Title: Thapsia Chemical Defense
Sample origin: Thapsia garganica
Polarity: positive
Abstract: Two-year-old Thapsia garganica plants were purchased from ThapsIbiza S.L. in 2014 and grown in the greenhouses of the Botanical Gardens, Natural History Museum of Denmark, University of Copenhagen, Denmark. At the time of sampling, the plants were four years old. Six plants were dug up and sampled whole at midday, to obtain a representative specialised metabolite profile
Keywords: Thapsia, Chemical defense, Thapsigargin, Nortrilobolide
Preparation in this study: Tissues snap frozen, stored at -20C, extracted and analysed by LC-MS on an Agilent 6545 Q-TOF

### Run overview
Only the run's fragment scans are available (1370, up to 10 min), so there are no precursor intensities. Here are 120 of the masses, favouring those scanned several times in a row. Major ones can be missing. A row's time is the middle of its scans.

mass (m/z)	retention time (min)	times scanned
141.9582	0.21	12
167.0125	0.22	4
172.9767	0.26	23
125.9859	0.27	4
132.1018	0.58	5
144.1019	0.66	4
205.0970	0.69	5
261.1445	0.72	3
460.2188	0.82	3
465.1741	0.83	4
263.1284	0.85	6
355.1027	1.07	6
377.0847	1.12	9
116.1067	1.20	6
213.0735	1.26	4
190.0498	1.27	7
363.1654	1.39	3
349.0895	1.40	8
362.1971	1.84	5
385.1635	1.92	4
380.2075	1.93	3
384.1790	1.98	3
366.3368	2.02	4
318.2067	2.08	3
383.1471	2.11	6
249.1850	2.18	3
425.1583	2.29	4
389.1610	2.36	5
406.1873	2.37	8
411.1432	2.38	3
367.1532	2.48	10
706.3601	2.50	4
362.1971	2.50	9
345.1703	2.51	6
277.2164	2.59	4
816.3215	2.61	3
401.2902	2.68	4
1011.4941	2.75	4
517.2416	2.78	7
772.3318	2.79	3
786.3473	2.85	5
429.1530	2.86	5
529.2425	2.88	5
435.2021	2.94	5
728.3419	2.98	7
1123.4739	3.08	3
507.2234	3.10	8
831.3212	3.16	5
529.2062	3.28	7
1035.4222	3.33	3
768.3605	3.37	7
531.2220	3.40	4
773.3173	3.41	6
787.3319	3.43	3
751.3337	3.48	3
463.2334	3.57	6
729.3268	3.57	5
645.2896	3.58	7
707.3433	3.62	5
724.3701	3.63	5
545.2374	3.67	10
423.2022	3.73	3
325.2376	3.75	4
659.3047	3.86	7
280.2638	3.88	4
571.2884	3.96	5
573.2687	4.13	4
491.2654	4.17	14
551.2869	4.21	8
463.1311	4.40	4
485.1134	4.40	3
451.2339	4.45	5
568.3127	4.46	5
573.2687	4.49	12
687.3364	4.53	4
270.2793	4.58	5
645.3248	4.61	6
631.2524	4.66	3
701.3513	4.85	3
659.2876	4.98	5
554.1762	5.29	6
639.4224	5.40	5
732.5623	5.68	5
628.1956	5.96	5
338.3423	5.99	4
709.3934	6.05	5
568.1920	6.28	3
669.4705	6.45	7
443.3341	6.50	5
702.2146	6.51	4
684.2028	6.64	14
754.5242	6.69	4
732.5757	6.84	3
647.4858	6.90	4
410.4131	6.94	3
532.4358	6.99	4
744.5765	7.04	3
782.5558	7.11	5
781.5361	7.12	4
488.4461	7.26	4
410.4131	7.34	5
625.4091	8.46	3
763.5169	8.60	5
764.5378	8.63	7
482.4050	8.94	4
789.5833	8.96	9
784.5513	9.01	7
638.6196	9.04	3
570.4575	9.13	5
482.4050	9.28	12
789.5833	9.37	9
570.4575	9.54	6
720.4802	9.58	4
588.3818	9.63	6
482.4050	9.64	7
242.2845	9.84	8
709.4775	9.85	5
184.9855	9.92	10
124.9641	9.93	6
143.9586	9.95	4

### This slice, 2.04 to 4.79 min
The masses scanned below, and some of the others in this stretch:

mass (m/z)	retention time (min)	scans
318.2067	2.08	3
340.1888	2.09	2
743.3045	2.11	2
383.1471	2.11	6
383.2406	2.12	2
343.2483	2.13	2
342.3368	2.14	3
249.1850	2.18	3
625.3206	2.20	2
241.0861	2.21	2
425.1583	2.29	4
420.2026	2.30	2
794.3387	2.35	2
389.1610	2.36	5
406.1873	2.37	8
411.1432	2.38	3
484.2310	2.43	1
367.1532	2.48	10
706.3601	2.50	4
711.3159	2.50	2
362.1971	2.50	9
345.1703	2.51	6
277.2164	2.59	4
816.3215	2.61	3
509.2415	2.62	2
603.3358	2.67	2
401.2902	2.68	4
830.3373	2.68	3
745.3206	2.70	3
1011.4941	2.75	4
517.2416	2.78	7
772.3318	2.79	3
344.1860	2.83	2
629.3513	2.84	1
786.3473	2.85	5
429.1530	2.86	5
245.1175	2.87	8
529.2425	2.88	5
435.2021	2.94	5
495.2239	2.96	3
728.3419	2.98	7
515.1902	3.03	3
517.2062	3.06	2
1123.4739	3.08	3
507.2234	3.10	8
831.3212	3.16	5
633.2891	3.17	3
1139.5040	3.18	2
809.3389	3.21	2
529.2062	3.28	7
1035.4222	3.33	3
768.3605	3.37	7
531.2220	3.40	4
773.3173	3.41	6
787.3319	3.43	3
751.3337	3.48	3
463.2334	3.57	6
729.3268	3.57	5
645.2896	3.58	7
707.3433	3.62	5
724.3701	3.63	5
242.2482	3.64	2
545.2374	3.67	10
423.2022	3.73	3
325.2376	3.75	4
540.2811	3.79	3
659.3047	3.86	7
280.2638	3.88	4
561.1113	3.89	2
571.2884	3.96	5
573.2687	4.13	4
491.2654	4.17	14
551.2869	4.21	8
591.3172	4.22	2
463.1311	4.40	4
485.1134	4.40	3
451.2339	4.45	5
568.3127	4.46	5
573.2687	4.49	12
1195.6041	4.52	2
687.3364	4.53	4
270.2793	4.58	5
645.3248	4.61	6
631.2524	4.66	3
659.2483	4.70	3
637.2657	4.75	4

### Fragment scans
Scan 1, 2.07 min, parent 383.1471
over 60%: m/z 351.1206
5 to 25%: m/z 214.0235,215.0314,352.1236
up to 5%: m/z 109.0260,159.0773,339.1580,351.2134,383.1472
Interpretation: C20H24NaO6+; most likely C20H24O6 as [M+Na]+. No structure assigned. (p = 0.97).
Fragment ions: m/z 214.0235 C10H7NaO4+•; m/z 215.0314 C10H8NaO4+ (loss of C10H16O2); m/z 351.1206 C19H20NaO5+ (loss of CH4O); m/z 383.1472 C20H24NaO6+ precursor

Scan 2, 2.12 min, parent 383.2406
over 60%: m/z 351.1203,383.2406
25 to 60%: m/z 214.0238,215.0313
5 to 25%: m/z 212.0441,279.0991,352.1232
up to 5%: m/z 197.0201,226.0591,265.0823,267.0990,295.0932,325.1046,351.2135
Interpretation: Ion formula C19H36NaO6+; adduct and structure open. This ion alone may not settle the call. Some main peaks are unassigned, so the spectrum may be mixed.

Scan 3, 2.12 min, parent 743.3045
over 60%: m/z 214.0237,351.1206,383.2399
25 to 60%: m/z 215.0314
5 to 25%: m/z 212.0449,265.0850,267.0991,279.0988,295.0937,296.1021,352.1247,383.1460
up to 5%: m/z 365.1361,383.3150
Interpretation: Elutes with scan 1, and together they fit one molecule, C20H24O6, as [M+Na]+ there and [2M+Na]+ here. The ion is then C40H48NaO12+.
Fragment ions: m/z 214.0237 C10H7NaO4+•; m/z 215.0314 C10H8NaO4+; m/z 265.0850 C17H13O3+

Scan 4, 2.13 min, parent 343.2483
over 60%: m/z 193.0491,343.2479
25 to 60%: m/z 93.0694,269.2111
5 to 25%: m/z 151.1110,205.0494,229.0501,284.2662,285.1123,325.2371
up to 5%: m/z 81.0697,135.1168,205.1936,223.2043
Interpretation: Ion formula probably C19H35O5+. A better scan would help confirm this.

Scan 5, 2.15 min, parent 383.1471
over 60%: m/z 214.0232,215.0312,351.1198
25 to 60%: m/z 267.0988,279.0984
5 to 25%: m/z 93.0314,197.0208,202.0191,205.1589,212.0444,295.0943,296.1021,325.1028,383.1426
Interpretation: C20H24NaO6+; most likely C20H24O6 as [M+Na]+. No structure assigned. (p = 0.97).
Fragment ions: m/z 93.0314 C4H6NaO+; m/z 197.0208 C10H6NaO3+ (loss of C10H18O3); m/z 205.1589 C14H21O+ (loss of C6H3NaO5); m/z 212.0444 C11H9NaO3+•; m/z 214.0232 C10H7NaO4+•; m/z 215.0312 C10H8NaO4+ (loss of C10H16O2); m/z 279.0984 C16H16NaO3+ (loss of C4H8O3); m/z 325.1028 C17H18NaO5+ (loss of C3H6O); m/z 351.1198 C19H20NaO5+ (loss of CH4O); m/z 383.1426 C20H24NaO6+ precursor

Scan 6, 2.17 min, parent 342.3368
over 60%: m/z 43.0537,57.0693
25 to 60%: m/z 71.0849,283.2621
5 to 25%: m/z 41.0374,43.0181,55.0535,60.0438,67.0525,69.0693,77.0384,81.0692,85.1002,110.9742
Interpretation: [M]+ of C21H44NO2; a weak lead is hexadecanoylcholine, CCCCCCCCCCCCCCCC(=O)OCC[N+](C)(C)C or something close to it. (p = 0.55).
Fragment ions: m/z 41.0374 C3H5+; m/z 43.0181 C2H3O+; m/z 43.0537 C3H7+; m/z 55.0535 C4H7+; m/z 57.0693 C4H9+; m/z 60.0438 C2H6NO+; m/z 69.0693 C5H9+; m/z 71.0849 C5H11+; m/z 77.0384 C6H5+; m/z 81.0692 C6H9+; m/z 85.1002 C6H13+; m/z 283.2621 C18H35O2+ (loss of C3H9N)

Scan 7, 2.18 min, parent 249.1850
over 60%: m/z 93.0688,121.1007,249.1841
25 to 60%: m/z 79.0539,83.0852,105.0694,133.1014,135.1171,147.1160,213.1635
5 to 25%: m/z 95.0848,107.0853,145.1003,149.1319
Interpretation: Ion formula C16H25O2+; adduct and structure open. (p = 1.00).
Fragment ions: m/z 79.0539 C6H7+ (loss of C10H18O2); m/z 83.0852 C6H11+ (loss of C10H14O2); m/z 93.0688 C7H9+ (loss of C9H16O2); m/z 95.0848 C7H11+ (loss of C9H14O2); m/z 105.0694 C8H9+ (loss of C8H16O2); m/z 107.0853 C8H11+ (loss of C8H14O2); m/z 121.1007 C9H13+ (loss of C7H12O2); m/z 133.1014 C10H13+ (loss of C6H12O2); m/z 135.1171 C10H15+ (loss of C6H10O2); m/z 145.1003 C11H13+ (loss of C5H12O2); m/z 147.1160 C11H15+ (loss of C5H10O2); m/z 149.1319 C11H17+ (loss of C5H8O2); m/z 213.1635 C16H21+ (loss of 2 H2O); m/z 249.1841 C16H25O2+ precursor

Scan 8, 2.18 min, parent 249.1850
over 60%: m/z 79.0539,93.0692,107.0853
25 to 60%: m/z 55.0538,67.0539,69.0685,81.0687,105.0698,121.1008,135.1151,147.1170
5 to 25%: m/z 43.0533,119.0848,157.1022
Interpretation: Ion formula C16H25O2+; adduct and structure open. (p = 1.00).
Fragment ions: m/z 43.0533 C3H7+; m/z 55.0538 C4H7+ (loss of C12H18O2); m/z 67.0539 C5H7+ (loss of C11H18O2); m/z 79.0539 C6H7+ (loss of C10H18O2); m/z 81.0687 C6H9+ (loss of C10H16O2); m/z 93.0692 C7H9+ (loss of C9H16O2); m/z 105.0698 C8H9+ (loss of C8H16O2); m/z 107.0853 C8H11+ (loss of C8H14O2); m/z 119.0848 C9H11+ (loss of C7H14O2); m/z 121.1008 C9H13+ (loss of C7H12O2); m/z 147.1170 C11H15+ (loss of C5H10O2)

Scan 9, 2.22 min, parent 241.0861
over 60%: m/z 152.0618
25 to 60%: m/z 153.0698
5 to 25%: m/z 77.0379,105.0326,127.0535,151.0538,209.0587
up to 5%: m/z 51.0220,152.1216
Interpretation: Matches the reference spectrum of Methyl 2-benzoylbenzoate. Formula C15H12O3, ion [M+H]+, structure COC(=O)c1ccccc1C(=O)c1ccccc1. A positional isomer or stereoisomer could give the same spectrum.
Fragment ions: m/z 77.0379 C6H5+ phenyl; m/z 105.0326 C7H5O+ benzoyl; m/z 127.0535 C10H7+ (loss of C5H6O3); m/z 151.0538 C12H7+ (loss of C3H6O3); m/z 152.0618 C12H8+•; m/z 153.0698 C12H9+ (loss of C3H4O3); m/z 209.0587 C14H9O2+ (loss of CH4O)

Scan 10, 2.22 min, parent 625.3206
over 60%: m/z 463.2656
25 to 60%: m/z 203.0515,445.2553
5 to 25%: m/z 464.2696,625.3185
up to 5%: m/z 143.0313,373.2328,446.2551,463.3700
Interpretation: C30H50NaO12+; most likely C30H50O12 as [M+Na]+. No structure assigned. (p = 0.95). Likely class: Fatty Acyls.
Fragment ions: m/z 203.0515 C6H12NaO6+; m/z 445.2553 C24H38NaO6+ (loss of C6H12O6); m/z 463.2656 C24H40NaO7+ (loss of C6H10O5); m/z 625.3185 C30H50NaO12+ precursor
Possible structures for C30H50O12 [M+Na]+ (probability): 12% CCC=CCC=CCC=CCCCCCCCC(=O)OCC1(OC2OC(CO)C(O)C(O)C2O)OC(CO)C(O)C1O; 8% CCC=CCC=CCC=CCCCCCCCC(=O)OCC1OC(CO)(OC2OC(CO)C(O)C(O)C2O)C(O)C1O; 6% CCC=CCC=CCC=CCCCCCCCC(=O)OC1C(OC2OC(CO)C(O)C(O)C2O)OC(CO)C(O)C1O; 5% CCC=CCC=CCC=CCCCCCCCC(=O)OCC1OC(OC2(CO)OC(CO)C(O)C2O)C(O)C(O)C1O; 69% other

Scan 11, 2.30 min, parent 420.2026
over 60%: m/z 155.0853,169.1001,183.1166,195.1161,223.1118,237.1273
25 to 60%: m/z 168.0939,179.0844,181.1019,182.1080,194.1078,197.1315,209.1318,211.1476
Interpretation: C22H30NO7+; most likely C22H26O7 as [M+NH4]+. No structure assigned. (p = 0.92).
Fragment ions: m/z 155.0853 C12H11+; m/z 168.0939 C13H12+•; m/z 169.1001 C13H13+; m/z 179.0844 C14H11+; m/z 181.1019 C14H13+; m/z 182.1080 C14H14+•; m/z 183.1166 C14H15+; m/z 194.1078 C15H14+•; m/z 195.1161 C15H15+; m/z 197.1315 C15H17+; m/z 209.1318 C16H17+; m/z 211.1476 C16H19+; m/z 223.1118 C16H15O+ (loss of C6H15NO6); m/z 237.1273 C17H17O+ (loss of C5H13NO6)
Possible structures for C22H26O7 [M+NH4]+ (probability): 6% C=C1CC23CC1CCC2C12OC(=O)C(C)(C4OC4C1OC(C)=O)C2C3C(=O)OC; 6% C=C1CC23CC1(OC(C)=O)CCC2C12CCC(=O)C(C)(C(=O)O1)C2C3C(=O)OC; 88% other

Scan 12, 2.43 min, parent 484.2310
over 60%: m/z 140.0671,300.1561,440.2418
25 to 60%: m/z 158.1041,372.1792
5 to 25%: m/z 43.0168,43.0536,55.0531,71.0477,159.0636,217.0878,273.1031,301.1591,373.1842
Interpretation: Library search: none. No formula scored well. Neutral losses: CO2 to 440.2418. Low-mass fragments fit 55.0531 C4H7+, 43.0536 C3H7+, 43.0168 C2H3O+.

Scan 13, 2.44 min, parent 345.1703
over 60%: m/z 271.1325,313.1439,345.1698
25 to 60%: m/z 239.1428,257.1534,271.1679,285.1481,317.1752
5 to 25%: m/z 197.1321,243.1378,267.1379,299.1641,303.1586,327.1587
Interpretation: Ion formula probably C20H25O5+. (p = 0.80).
Fragment ions: m/z 197.1321 C15H17+ (loss of C5H8O5); m/z 239.1428 C17H19O+ (loss of C3H6O4); m/z 243.1378 C16H19O2+ (loss of C4H6O3); m/z 257.1534 C17H21O2+ (loss of C3H4O3); m/z 267.1379 C18H19O2+ (loss of C2H6O3); m/z 271.1325 C17H19O3+ (loss of C3H6O2); m/z 271.1679 C18H23O2+ (loss of C2H2O3); m/z 285.1481 C18H21O3+ (loss of C2H4O2); m/z 299.1641 C19H23O3+ (loss of CH2O2); m/z 303.1586 C18H23O4+ (loss of C2H2O); m/z 313.1439 C19H21O4+ (loss of CH4O); m/z 317.1752 C19H25O4+ (loss of CO); m/z 327.1587 C20H23O4+ (loss of H2O); m/z 345.1698 C20H25O5+ precursor

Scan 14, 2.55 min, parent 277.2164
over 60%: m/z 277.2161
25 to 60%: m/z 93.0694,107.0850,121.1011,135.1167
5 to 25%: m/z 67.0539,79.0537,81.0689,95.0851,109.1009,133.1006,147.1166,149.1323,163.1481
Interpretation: Ion formula C18H29O2+; adduct and structure open. (p = 1.00). Likely class: Fatty Acyls.
Fragment ions: m/z 67.0539 C5H7+; m/z 79.0537 C6H7+ (loss of C12H22O2); m/z 81.0689 C6H9+ (loss of C12H20O2); m/z 93.0694 C7H9+ (loss of C11H20O2); m/z 95.0851 C7H11+ (loss of C11H18O2); m/z 107.0850 C8H11+ (loss of C10H18O2); m/z 109.1009 C8H13+ (loss of C10H16O2); m/z 121.1011 C9H13+ (loss of C9H16O2); m/z 133.1006 C10H13+ (loss of C8H16O2); m/z 135.1167 C10H15+ (loss of C8H14O2); m/z 147.1166 C11H15+ (loss of C7H14O2); m/z 149.1323 C11H17+ (loss of C7H12O2); m/z 163.1481 C12H19+ (loss of C6H10O2); m/z 277.2161 C18H29O2+ precursor

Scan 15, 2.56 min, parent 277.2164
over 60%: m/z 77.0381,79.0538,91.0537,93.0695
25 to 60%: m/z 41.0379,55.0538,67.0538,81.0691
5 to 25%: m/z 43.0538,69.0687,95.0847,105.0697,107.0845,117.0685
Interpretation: Ion formula C18H29O2+; adduct and structure open. (p = 1.00).
Fragment ions: m/z 41.0379 C3H5+; m/z 43.0538 C3H7+; m/z 55.0538 C4H7+; m/z 67.0538 C5H7+; m/z 69.0687 C5H9+; m/z 77.0381 C6H5+; m/z 79.0538 C6H7+ (loss of C12H22O2); m/z 81.0691 C6H9+ (loss of C12H20O2); m/z 91.0537 C7H7+ (loss of C11H22O2); m/z 93.0695 C7H9+ (loss of C11H20O2); m/z 95.0847 C7H11+ (loss of C11H18O2); m/z 105.0697 C8H9+ (loss of C10H20O2); m/z 107.0845 C8H11+ (loss of C10H18O2); m/z 117.0685 C9H9+ (loss of C9H20O2)

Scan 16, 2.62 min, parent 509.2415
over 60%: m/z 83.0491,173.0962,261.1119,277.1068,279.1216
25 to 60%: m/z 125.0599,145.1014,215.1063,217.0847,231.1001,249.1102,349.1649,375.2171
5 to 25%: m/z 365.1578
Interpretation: C26H37O10+; most likely C26H36O10 as [M+H]+. No structure assigned. (p = 0.94).
Fragment ions: m/z 83.0491 C5H7O+; m/z 125.0599 C7H9O2+; m/z 145.1014 C11H13+; m/z 173.0962 C12H13O+; m/z 215.1063 C14H15O2+; m/z 217.0847 C13H13O3+; m/z 231.1001 C14H15O3+; m/z 249.1102 C14H17O4+; m/z 261.1119 C15H17O4+; m/z 277.1068 C15H17O5+; m/z 279.1216 C15H19O5+; m/z 349.1649 C19H25O6+ (loss of C7H12O4); m/z 365.1578 C19H25O7+ (loss of C7H12O3); m/z 375.2171 C22H31O5+ (loss of C4H6O5)

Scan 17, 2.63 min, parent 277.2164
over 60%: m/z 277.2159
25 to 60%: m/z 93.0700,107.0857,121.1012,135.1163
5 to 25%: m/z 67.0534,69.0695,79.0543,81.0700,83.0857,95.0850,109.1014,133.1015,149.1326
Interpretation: Lipid FA 18:3;O (C18H30O3, [M+H-H2O]+), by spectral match. Only the carbons, unsaturation and extra oxygens of the chain are known.
Fragment ions: m/z 67.0534 C5H7+; m/z 69.0695 C5H9+; m/z 79.0543 C6H7+ (loss of C12H22O2); m/z 81.0700 C6H9+ (loss of C12H20O2); m/z 83.0857 C6H11+ (loss of C12H18O2); m/z 93.0700 C7H9+ (loss of C11H20O2); m/z 95.0850 C7H11+ (loss of C11H18O2); m/z 107.0857 C8H11+ (loss of C10H18O2); m/z 109.1014 C8H13+ (loss of C10H16O2); m/z 121.1012 C9H13+ (loss of C9H16O2); m/z 133.1015 C10H13+ (loss of C8H16O2); m/z 135.1163 C10H15+ (loss of C8H14O2); m/z 149.1326 C11H17+ (loss of C7H12O2); m/z 277.2159 C18H29O2+ precursor

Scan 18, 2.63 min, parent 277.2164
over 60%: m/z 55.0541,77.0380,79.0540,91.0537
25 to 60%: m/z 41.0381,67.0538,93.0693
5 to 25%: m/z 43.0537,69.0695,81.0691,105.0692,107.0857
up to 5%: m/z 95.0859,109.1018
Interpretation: Ion formula C18H29O2+; adduct and structure open. (p = 1.00).
Fragment ions: m/z 41.0381 C3H5+; m/z 43.0537 C3H7+; m/z 55.0541 C4H7+; m/z 67.0538 C5H7+; m/z 69.0695 C5H9+; m/z 77.0380 C6H5+; m/z 79.0540 C6H7+ (loss of C12H22O2); m/z 81.0691 C6H9+ (loss of C12H20O2); m/z 91.0537 C7H7+ (loss of C11H22O2); m/z 93.0693 C7H9+ (loss of C11H20O2); m/z 95.0859 C7H11+ (loss of C11H18O2); m/z 105.0692 C8H9+ (loss of C10H20O2); m/z 107.0857 C8H11+ (loss of C10H18O2); m/z 109.1018 C8H13+ (loss of C10H16O2)

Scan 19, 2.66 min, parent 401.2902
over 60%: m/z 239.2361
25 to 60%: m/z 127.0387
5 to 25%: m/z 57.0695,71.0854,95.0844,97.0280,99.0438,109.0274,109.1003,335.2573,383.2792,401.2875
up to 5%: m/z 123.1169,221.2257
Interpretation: Ion formula C22H41O6+; adduct and structure open. (p = 1.00).
Fragment ions: m/z 57.0695 C4H9+; m/z 71.0854 C5H11+; m/z 95.0844 C7H11+; m/z 97.0280 C5H5O2+; m/z 99.0438 C5H7O2+; m/z 109.0274 C6H5O2+; m/z 109.1003 C8H13+; m/z 123.1169 C9H15+; m/z 127.0387 C6H7O3+; m/z 221.2257 C16H29+ (loss of C6H12O6); m/z 239.2361 C16H31O+ (loss of C6H10O5); m/z 335.2573 C21H35O3+; m/z 383.2792 C22H39O5+ (loss of H2O); m/z 401.2875 C22H41O6+ precursor

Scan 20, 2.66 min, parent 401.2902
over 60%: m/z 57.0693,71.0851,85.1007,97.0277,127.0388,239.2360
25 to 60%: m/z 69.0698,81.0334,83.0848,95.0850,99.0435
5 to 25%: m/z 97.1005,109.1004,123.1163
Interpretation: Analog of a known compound (CCCCCCCCCCCCCCCC(=O)OCC(O)c1oc(O)c(O)c1O); mass difference -13.9793, +H2 -O. Formula C22H40O6, [M+H]+. Probably a carbonyl reduced to CH2; the site is not known. The link is tentative.
Fragment ions: m/z 57.0693 C4H9+; m/z 69.0698 C5H9+; m/z 71.0851 C5H11+; m/z 81.0334 C5H5O+; m/z 83.0848 C6H11+; m/z 85.1007 C6H13+; m/z 95.0850 C7H11+; m/z 97.0277 C5H5O2+; m/z 97.1005 C7H13+; m/z 99.0435 C5H7O2+; m/z 109.1004 C8H13+; m/z 123.1163 C9H15+; m/z 127.0388 C6H7O3+; m/z 239.2360 C16H31O+ (loss of C6H10O5)

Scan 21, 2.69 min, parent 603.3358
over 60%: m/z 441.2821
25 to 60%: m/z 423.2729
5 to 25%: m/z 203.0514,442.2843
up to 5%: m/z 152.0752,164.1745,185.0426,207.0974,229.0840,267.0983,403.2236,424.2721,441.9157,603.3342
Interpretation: C28H52NaO12+; most likely C28H52O12 as [M+Na]+. No structure assigned. (p = 0.98).
Fragment ions: m/z 203.0514 C6H12NaO6+; m/z 423.2729 C22H40NaO6+ (loss of C6H12O6); m/z 441.2821 C22H42NaO7+ (loss of C6H10O5); m/z 603.3342 C28H52NaO12+ precursor

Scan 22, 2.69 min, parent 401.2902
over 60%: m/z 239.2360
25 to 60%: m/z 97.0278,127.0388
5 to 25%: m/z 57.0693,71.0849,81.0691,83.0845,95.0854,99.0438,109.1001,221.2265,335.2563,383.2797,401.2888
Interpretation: Ion formula C22H41O6+; adduct and structure open. (p = 1.00).
Fragment ions: m/z 57.0693 C4H9+; m/z 71.0849 C5H11+; m/z 81.0691 C6H9+; m/z 83.0845 C6H11+; m/z 95.0854 C7H11+; m/z 97.0278 C5H5O2+; m/z 99.0438 C5H7O2+; m/z 109.1001 C8H13+; m/z 127.0388 C6H7O3+; m/z 221.2265 C16H29+ (loss of C6H12O6); m/z 239.2360 C16H31O+ (loss of C6H10O5); m/z 335.2563 C21H35O3+; m/z 383.2797 C22H39O5+ (loss of H2O); m/z 401.2888 C22H41O6+ precursor

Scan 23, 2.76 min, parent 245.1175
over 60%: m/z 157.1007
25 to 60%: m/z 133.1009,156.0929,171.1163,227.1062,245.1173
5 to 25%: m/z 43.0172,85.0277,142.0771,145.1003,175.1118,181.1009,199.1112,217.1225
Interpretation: Ion formula C15H17O3+; adduct and structure open. (p = 1.00).
Fragment ions: m/z 43.0172 C2H3O+; m/z 85.0277 C4H5O2+ (loss of C11H12O); m/z 133.1009 C10H13+ (loss of C5H4O3); m/z 142.0771 C11H10+•; m/z 145.1003 C11H13+ (loss of C4H4O3); m/z 156.0929 C12H12+•; m/z 157.1007 C12H13+ (loss of C3H4O3); m/z 171.1163 C13H15+ (loss of C2H2O3); m/z 175.1118 C12H15O+ (loss of C3H2O2); m/z 181.1009 C14H13+ (loss of CH2O2 + H2O); m/z 199.1112 C14H15O+ (loss of CH2O2); m/z 217.1225 C14H17O2+ (loss of CO); m/z 227.1062 C15H15O2+ (loss of H2O); m/z 245.1173 C15H17O3+ precursor

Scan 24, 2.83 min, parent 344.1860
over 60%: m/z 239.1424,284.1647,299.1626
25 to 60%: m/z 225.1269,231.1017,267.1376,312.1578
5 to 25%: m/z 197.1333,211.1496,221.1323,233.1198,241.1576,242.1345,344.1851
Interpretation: Ion formula C20H26NO4+; adduct and structure open. (p = 1.00).
Fragment ions: m/z 197.1333 C15H17+ (loss of C5H9NO4); m/z 221.1323 C17H17+ (loss of C3H9NO4); m/z 225.1269 C16H17O+ (loss of C4H9NO3); m/z 231.1017 C14H15O3+ (loss of C6H11NO); m/z 233.1198 C17H15N+•; m/z 239.1424 C17H19O+ (loss of C3H7NO3); m/z 241.1576 C17H21O+ (loss of C3H5NO3); m/z 267.1376 C18H19O2+ (loss of C2H7NO2); m/z 284.1647 C18H22NO2+ (loss of C2H4O2); m/z 299.1626 C19H23O3+ (loss of CH3NO); m/z 312.1578 C19H22NO3+ (loss of CH4O); m/z 344.1851 C20H26NO4+ precursor

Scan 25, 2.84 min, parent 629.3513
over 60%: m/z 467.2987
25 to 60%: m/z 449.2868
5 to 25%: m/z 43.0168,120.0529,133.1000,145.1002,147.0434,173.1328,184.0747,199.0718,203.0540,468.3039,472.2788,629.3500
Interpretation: C30H54NaO12+; most likely C30H54O12 as [M+Na]+. No structure assigned. (p = 0.74).
Fragment ions: m/z 43.0168 C2H3O+; m/z 133.1000 C10H13+; m/z 145.1002 C11H13+; m/z 147.0434 C9H7O2+; m/z 173.1328 C13H17+; m/z 203.0540 C8H11O6+; m/z 449.2868 C24H42NaO6+ (loss of C6H12O6); m/z 629.3500 C30H54NaO12+ precursor
Possible structures for C30H54O12 [M+Na]+ (probability): 13% CCCCCCCCC=CCCCCCCCC(=O)OCC1OC(CO)(OC2OC(CO)C(O)C(O)C2O)C(O)C1O; 9% CCCCCCCCC=CCCCCCCCC(=O)OCC1OC(OC2(CO)OC(CO)C(O)C2O)C(O)C(O)C1O; 6% CCCCCCCCC=CCCCCCCCC(=O)OCC1OC(OC2OC(CO)C(O)C(O)C2O)C(O)C(O)C1O; 6% CCCCCCCCC=CCCCCCCCC(=O)OCC1(OC2OC(CO)C(O)C(O)C2O)OC(CO)C(O)C1O; 66% other

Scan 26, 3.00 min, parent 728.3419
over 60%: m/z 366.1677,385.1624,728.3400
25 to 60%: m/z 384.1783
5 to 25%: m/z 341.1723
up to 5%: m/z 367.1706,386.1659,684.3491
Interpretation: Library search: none. Candidate ion formulas, none certain: C42H50NO10+ 0.16.

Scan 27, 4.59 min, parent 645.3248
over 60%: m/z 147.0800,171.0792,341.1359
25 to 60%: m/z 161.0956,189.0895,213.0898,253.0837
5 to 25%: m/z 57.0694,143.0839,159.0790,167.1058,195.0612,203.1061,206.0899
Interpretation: Ion formula probably C33H50NaO11+. A better scan would help confirm this. (p = 0.79).
Fragment ions: m/z 57.0694 C4H9+; m/z 147.0800 C10H11O+; m/z 159.0790 C11H11O+; m/z 161.0956 C11H13O+; m/z 167.1058 C10H15O2+; m/z 171.0792 C12H11O+; m/z 195.0612 C8H12NaO4+; m/z 203.1061 C13H15O2+; m/z 213.0898 C14H13O2+

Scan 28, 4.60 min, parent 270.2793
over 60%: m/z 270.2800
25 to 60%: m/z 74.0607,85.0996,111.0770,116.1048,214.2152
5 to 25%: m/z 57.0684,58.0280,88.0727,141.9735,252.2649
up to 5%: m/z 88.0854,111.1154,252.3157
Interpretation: C17H36NO+; most likely C17H35NO as [M+H]+. No structure assigned.

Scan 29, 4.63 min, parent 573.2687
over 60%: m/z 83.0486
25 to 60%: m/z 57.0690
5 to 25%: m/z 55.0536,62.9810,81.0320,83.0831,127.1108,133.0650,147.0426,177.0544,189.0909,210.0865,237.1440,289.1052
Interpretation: [M+Na]+ of C29H42O10, probably Neohelmanthicin B, CC=C(C)C(=O)OC(c1cc(OC)c2c(c1)OCO2)C(C)OC(=O)C(C)(O)C(C)OC(=O)CCCCCCC. (p = 0.74).
Fragment ions: m/z 55.0536 C4H7+; m/z 57.0690 C4H9+; m/z 81.0320 C3H6NaO+; m/z 83.0486 C5H7O+ (piece *C(=O)C(C)=CC); m/z 127.1108 C8H15O+ (piece *C(=O)CCCCCCC); m/z 133.0650 C9H9O+; m/z 147.0426 C9H7O2+; m/z 177.0544 C10H9O3+; m/z 189.0909 C12H13O2+; m/z 237.1440 C12H22NaO3+
Possible structures for C29H42O10 [M+Na]+ (probability): 74% Neohelmanthicin B, CC=C(C)C(=O)OC(c1cc(OC)c2c(c1)OCO2)C(C)OC(=O)C(C)(O)C(C)OC(=O)CCCCCCC; 26% other

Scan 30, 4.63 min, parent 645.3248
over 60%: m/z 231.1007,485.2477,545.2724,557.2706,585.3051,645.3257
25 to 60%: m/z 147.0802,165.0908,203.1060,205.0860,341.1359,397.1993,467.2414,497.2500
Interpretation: Ion formula probably C33H50NaO11+. (p = 0.53).
Fragment ions: m/z 147.0802 C10H11O+; m/z 165.0908 C10H13O2+; m/z 203.1060 C13H15O2+; m/z 205.0860 C12H13O3+; m/z 231.1007 C14H15O3+; m/z 467.2414 C26H36NaO6+ (loss of C7H14O5); m/z 485.2477 C26H38NaO7+ (loss of C7H12O4); m/z 497.2500 C27H38NaO7+ (loss of C6H12O4); m/z 645.3257 C33H50NaO11+ precursor

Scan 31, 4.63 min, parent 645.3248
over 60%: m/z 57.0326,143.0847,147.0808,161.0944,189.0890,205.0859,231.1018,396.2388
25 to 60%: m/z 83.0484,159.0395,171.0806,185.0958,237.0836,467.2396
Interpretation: Ion formula probably C33H50NaO11+. A better scan would help confirm this. (p = 0.79).
Fragment ions: m/z 57.0326 C3H5O+; m/z 83.0484 C5H7O+; m/z 143.0847 C11H11+; m/z 147.0808 C10H11O+; m/z 171.0806 C12H11O+; m/z 185.0958 C13H13O+; m/z 189.0890 C10H14NaO2+; m/z 205.0859 C12H13O3+; m/z 231.1018 C14H15O3+; m/z 467.2396 C26H36NaO6+ (loss of C7H14O5)

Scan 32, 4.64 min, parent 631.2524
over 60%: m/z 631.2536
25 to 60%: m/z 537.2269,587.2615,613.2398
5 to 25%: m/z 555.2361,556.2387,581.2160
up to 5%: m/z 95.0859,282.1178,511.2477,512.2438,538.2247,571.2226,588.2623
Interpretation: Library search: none. Candidate ion formulas, none certain: C28H43N2O12S+ 0.14. Neutral losses: H2O to 613.2398, CO2 to 587.2615. Low-mass fragments fit 95.0859 C7H11+.

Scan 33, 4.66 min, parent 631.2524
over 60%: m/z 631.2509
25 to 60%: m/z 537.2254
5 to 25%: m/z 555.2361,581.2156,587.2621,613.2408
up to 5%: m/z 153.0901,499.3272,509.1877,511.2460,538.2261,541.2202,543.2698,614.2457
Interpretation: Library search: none. No formula scored well. Neutral losses: H2O to 613.2408, CO2 to 587.2621.

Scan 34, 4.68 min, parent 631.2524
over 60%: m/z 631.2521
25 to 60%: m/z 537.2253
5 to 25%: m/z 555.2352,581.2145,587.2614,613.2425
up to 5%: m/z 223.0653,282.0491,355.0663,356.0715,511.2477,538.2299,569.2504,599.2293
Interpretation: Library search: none. Candidate ion formulas, none certain: C28H43N2O12S+ 0.32. Neutral losses: H2O to 613.2425, CO2 to 587.2614.

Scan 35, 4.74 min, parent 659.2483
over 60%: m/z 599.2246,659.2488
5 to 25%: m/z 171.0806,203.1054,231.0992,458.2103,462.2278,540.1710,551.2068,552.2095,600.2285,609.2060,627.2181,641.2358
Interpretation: C36H36N4NaO7+; most likely C36H36N4O7 as [M+Na]+. No structure assigned. This ion alone may not settle the call. (p = 0.74).
Fragment ions: m/z 171.0806 C12H11O+; m/z 203.1054 C13H15O2+; m/z 462.2278 C28H32NO5+ (loss of C8H4N3NaO2); m/z 599.2246 C34H32N4NaO5+ (loss of C2H4O2); m/z 627.2181 C35H32N4NaO6+ (loss of CH4O); m/z 641.2358 C36H34N4NaO6+ (loss of H2O); m/z 659.2488 C36H36N4NaO7+ precursor

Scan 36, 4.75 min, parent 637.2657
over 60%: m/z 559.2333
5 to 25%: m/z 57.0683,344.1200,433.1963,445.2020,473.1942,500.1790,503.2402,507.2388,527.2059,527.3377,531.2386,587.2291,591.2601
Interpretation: Elutes with scan 35, and together they fit one molecule, C36H36N4O7, as [M+Na]+ there and [M+H]+ here. The ion is then C36H37N4O7+.
Fragment ions: m/z 500.1790 C28H26N3O6+ (loss of C8H11NO); m/z 559.2333 C34H31N4O4+ (loss of C2H6O3); m/z 587.2291 C35H31N4O5+; m/z 591.2601 C35H35N4O5+ (loss of CH2O2)
Possible structures for C36H36N4O7 [M+H]+ (probability): 6% C=CC1=C(C)c2cc3nc(cc4[nH]c(cc5[nH]c(cc1n2)c(CO)c5CCC(=O)O)c(CCC(=O)O)c4C)C(COC(C)=O)=C3C=C (in silico); 4% C=Cc1c(C)c2cc3[nH]c(cc4nc(cc5nc(cc1[nH]2)C(COC(C)=O)=C5CCC(=O)O)C(CCC(=O)O)=C4C)c(CO)c3C=C (in silico); 90% other

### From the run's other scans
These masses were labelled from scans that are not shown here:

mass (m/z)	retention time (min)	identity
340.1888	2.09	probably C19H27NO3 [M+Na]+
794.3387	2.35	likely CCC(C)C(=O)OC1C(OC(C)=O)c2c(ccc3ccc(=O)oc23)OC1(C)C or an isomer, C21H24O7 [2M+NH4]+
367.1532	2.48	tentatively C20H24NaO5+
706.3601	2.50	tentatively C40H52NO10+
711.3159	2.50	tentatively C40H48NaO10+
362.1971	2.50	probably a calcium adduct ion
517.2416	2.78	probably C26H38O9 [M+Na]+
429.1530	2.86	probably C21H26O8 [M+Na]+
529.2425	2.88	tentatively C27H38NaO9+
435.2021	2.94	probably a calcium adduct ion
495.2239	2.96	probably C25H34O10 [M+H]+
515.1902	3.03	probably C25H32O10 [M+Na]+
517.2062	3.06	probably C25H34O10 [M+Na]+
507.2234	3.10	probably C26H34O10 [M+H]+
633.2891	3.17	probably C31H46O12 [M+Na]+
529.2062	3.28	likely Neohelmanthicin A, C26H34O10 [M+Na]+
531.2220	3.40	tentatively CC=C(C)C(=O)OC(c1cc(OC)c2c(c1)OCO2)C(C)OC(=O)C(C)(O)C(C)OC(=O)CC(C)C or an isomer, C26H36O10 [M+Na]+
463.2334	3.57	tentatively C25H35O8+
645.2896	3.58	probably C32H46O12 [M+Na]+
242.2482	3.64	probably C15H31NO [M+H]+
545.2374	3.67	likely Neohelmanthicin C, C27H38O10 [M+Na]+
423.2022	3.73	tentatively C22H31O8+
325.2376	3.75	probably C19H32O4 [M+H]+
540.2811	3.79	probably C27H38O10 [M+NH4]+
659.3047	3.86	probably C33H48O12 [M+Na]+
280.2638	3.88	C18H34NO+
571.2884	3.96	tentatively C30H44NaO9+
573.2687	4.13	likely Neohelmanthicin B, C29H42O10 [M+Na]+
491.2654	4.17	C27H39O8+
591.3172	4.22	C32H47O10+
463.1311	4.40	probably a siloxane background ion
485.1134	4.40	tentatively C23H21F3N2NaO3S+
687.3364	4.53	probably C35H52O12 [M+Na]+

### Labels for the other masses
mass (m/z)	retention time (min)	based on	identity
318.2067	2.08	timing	probably [M+H]+ of the molecule that gives 340.1888 (C19H27NO3)
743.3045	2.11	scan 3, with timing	probably [2M+Na]+ of the molecule that gives 383.1471 (C20H24O6)
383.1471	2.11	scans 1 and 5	probably C20H24O6 [M+Na]+
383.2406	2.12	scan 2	probably C19H36NaO6+ (the spectrum may be mixed)
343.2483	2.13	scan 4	tentatively C19H35O5+
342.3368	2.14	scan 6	tentatively hexadecanoylcholine or an isomer, C21H44NO2 [M]+
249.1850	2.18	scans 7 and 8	C16H25O2+
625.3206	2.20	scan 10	probably C30H50O12 [M+Na]+
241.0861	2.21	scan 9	putatively Methyl 2-benzoylbenzoate, C15H12O3 [M+H]+, usually a lab contaminant
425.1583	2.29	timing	probably [M+Na]+ of the molecule that gives 420.2026 (C22H26O7)
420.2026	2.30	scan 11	probably C22H26O7 [M+NH4]+
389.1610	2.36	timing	probably [M+H]+ of the molecule that gives 794.3387 (C21H24O7)
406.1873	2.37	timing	probably [M+NH4]+ of the molecule that gives 794.3387 (C21H24O7)
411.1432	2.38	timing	probably [M+Na]+ of the molecule that gives 794.3387 (C21H24O7)
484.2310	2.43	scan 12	unlabelled
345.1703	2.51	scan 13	tentatively C20H25O5+
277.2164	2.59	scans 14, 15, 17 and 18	putatively FA 18:3;O, C18H30O3 [M+H-H2O]+
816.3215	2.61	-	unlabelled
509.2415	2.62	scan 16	probably C26H36O10 [M+H]+
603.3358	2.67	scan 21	probably C28H52O12 [M+Na]+
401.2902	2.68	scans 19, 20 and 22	probably C22H40O6 [M+H]+
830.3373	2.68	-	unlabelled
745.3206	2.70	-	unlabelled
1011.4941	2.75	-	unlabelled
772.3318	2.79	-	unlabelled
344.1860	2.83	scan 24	C20H26NO4+
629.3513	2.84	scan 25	probably C30H54O12 [M+Na]+
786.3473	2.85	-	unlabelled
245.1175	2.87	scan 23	C15H17O3+
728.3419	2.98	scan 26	unlabelled
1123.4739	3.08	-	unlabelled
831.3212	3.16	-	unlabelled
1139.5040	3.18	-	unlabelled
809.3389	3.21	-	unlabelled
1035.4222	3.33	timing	probably [2M+Na]+ of the molecule that gives 529.2062 (likely Neohelmanthicin A)
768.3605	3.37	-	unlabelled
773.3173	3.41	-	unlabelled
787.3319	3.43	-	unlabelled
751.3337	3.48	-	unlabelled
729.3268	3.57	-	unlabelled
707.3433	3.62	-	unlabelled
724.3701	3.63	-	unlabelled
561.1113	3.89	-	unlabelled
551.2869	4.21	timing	probably [M+H]+ of the molecule that gives 573.2687 (likely Neohelmanthicin B)
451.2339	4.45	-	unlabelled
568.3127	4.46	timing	probably [M+NH4]+ of the molecule that gives 573.2687 (likely Neohelmanthicin B)
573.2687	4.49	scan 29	likely Neohelmanthicin B, C29H42O10 [M+Na]+
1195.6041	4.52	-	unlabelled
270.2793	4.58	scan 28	probably C17H35NO [M+H]+
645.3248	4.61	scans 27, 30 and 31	tentatively C33H50NaO11+
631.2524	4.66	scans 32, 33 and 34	unlabelled
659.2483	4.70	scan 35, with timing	probably [M+Na]+ of the molecule that gives 637.2657 (C36H36N4O7)
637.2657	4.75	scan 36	probably C36H36N4O7 [M+H]+

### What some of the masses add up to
- At 2.09 min, 2 masses probably come from one molecule, C19H27NO3: 340.1888 [M+Na]+ and 318.2067 [M+H]+.
- At 2.11 min, 2 masses probably come from one molecule, C20H24O6: 383.1471 [M+Na]+ and 743.3045 [2M+Na]+.
- At 2.30 min, 2 masses probably come from one molecule, C22H26O7: 420.2026 [M+NH4]+ and 425.1583 [M+Na]+.
- At 2.35 min, 4 masses probably come from one molecule, likely CCC(C)C(=O)OC1C(OC(C)=O)c2c(ccc3ccc(=O)oc23)OC1(C)C or an isomer (C21H24O7): 794.3387 [2M+NH4]+, 389.1610 [M+H]+, 411.1432 [M+Na]+ and 406.1873 [M+NH4]+.
- At 3.28 min, 2 masses probably come from one molecule, likely Neohelmanthicin A (C26H34O10): 529.2062 [M+Na]+ and 1035.4222 [2M+Na]+.
- At 4.13 min, 2 masses probably come from one molecule, likely Neohelmanthicin B (C29H42O10): 573.2687 [M+Na]+ and 551.2869 [M+H]+.
- At 4.49 min, 2 masses probably come from one molecule, likely Neohelmanthicin B (C29H42O10): 573.2687 [M+Na]+ and 568.3127 [M+NH4]+.
- At 4.75 min, 2 masses probably come from one molecule, C36H36N4O7: 637.2657 [M+H]+ and 659.2483 [M+Na]+.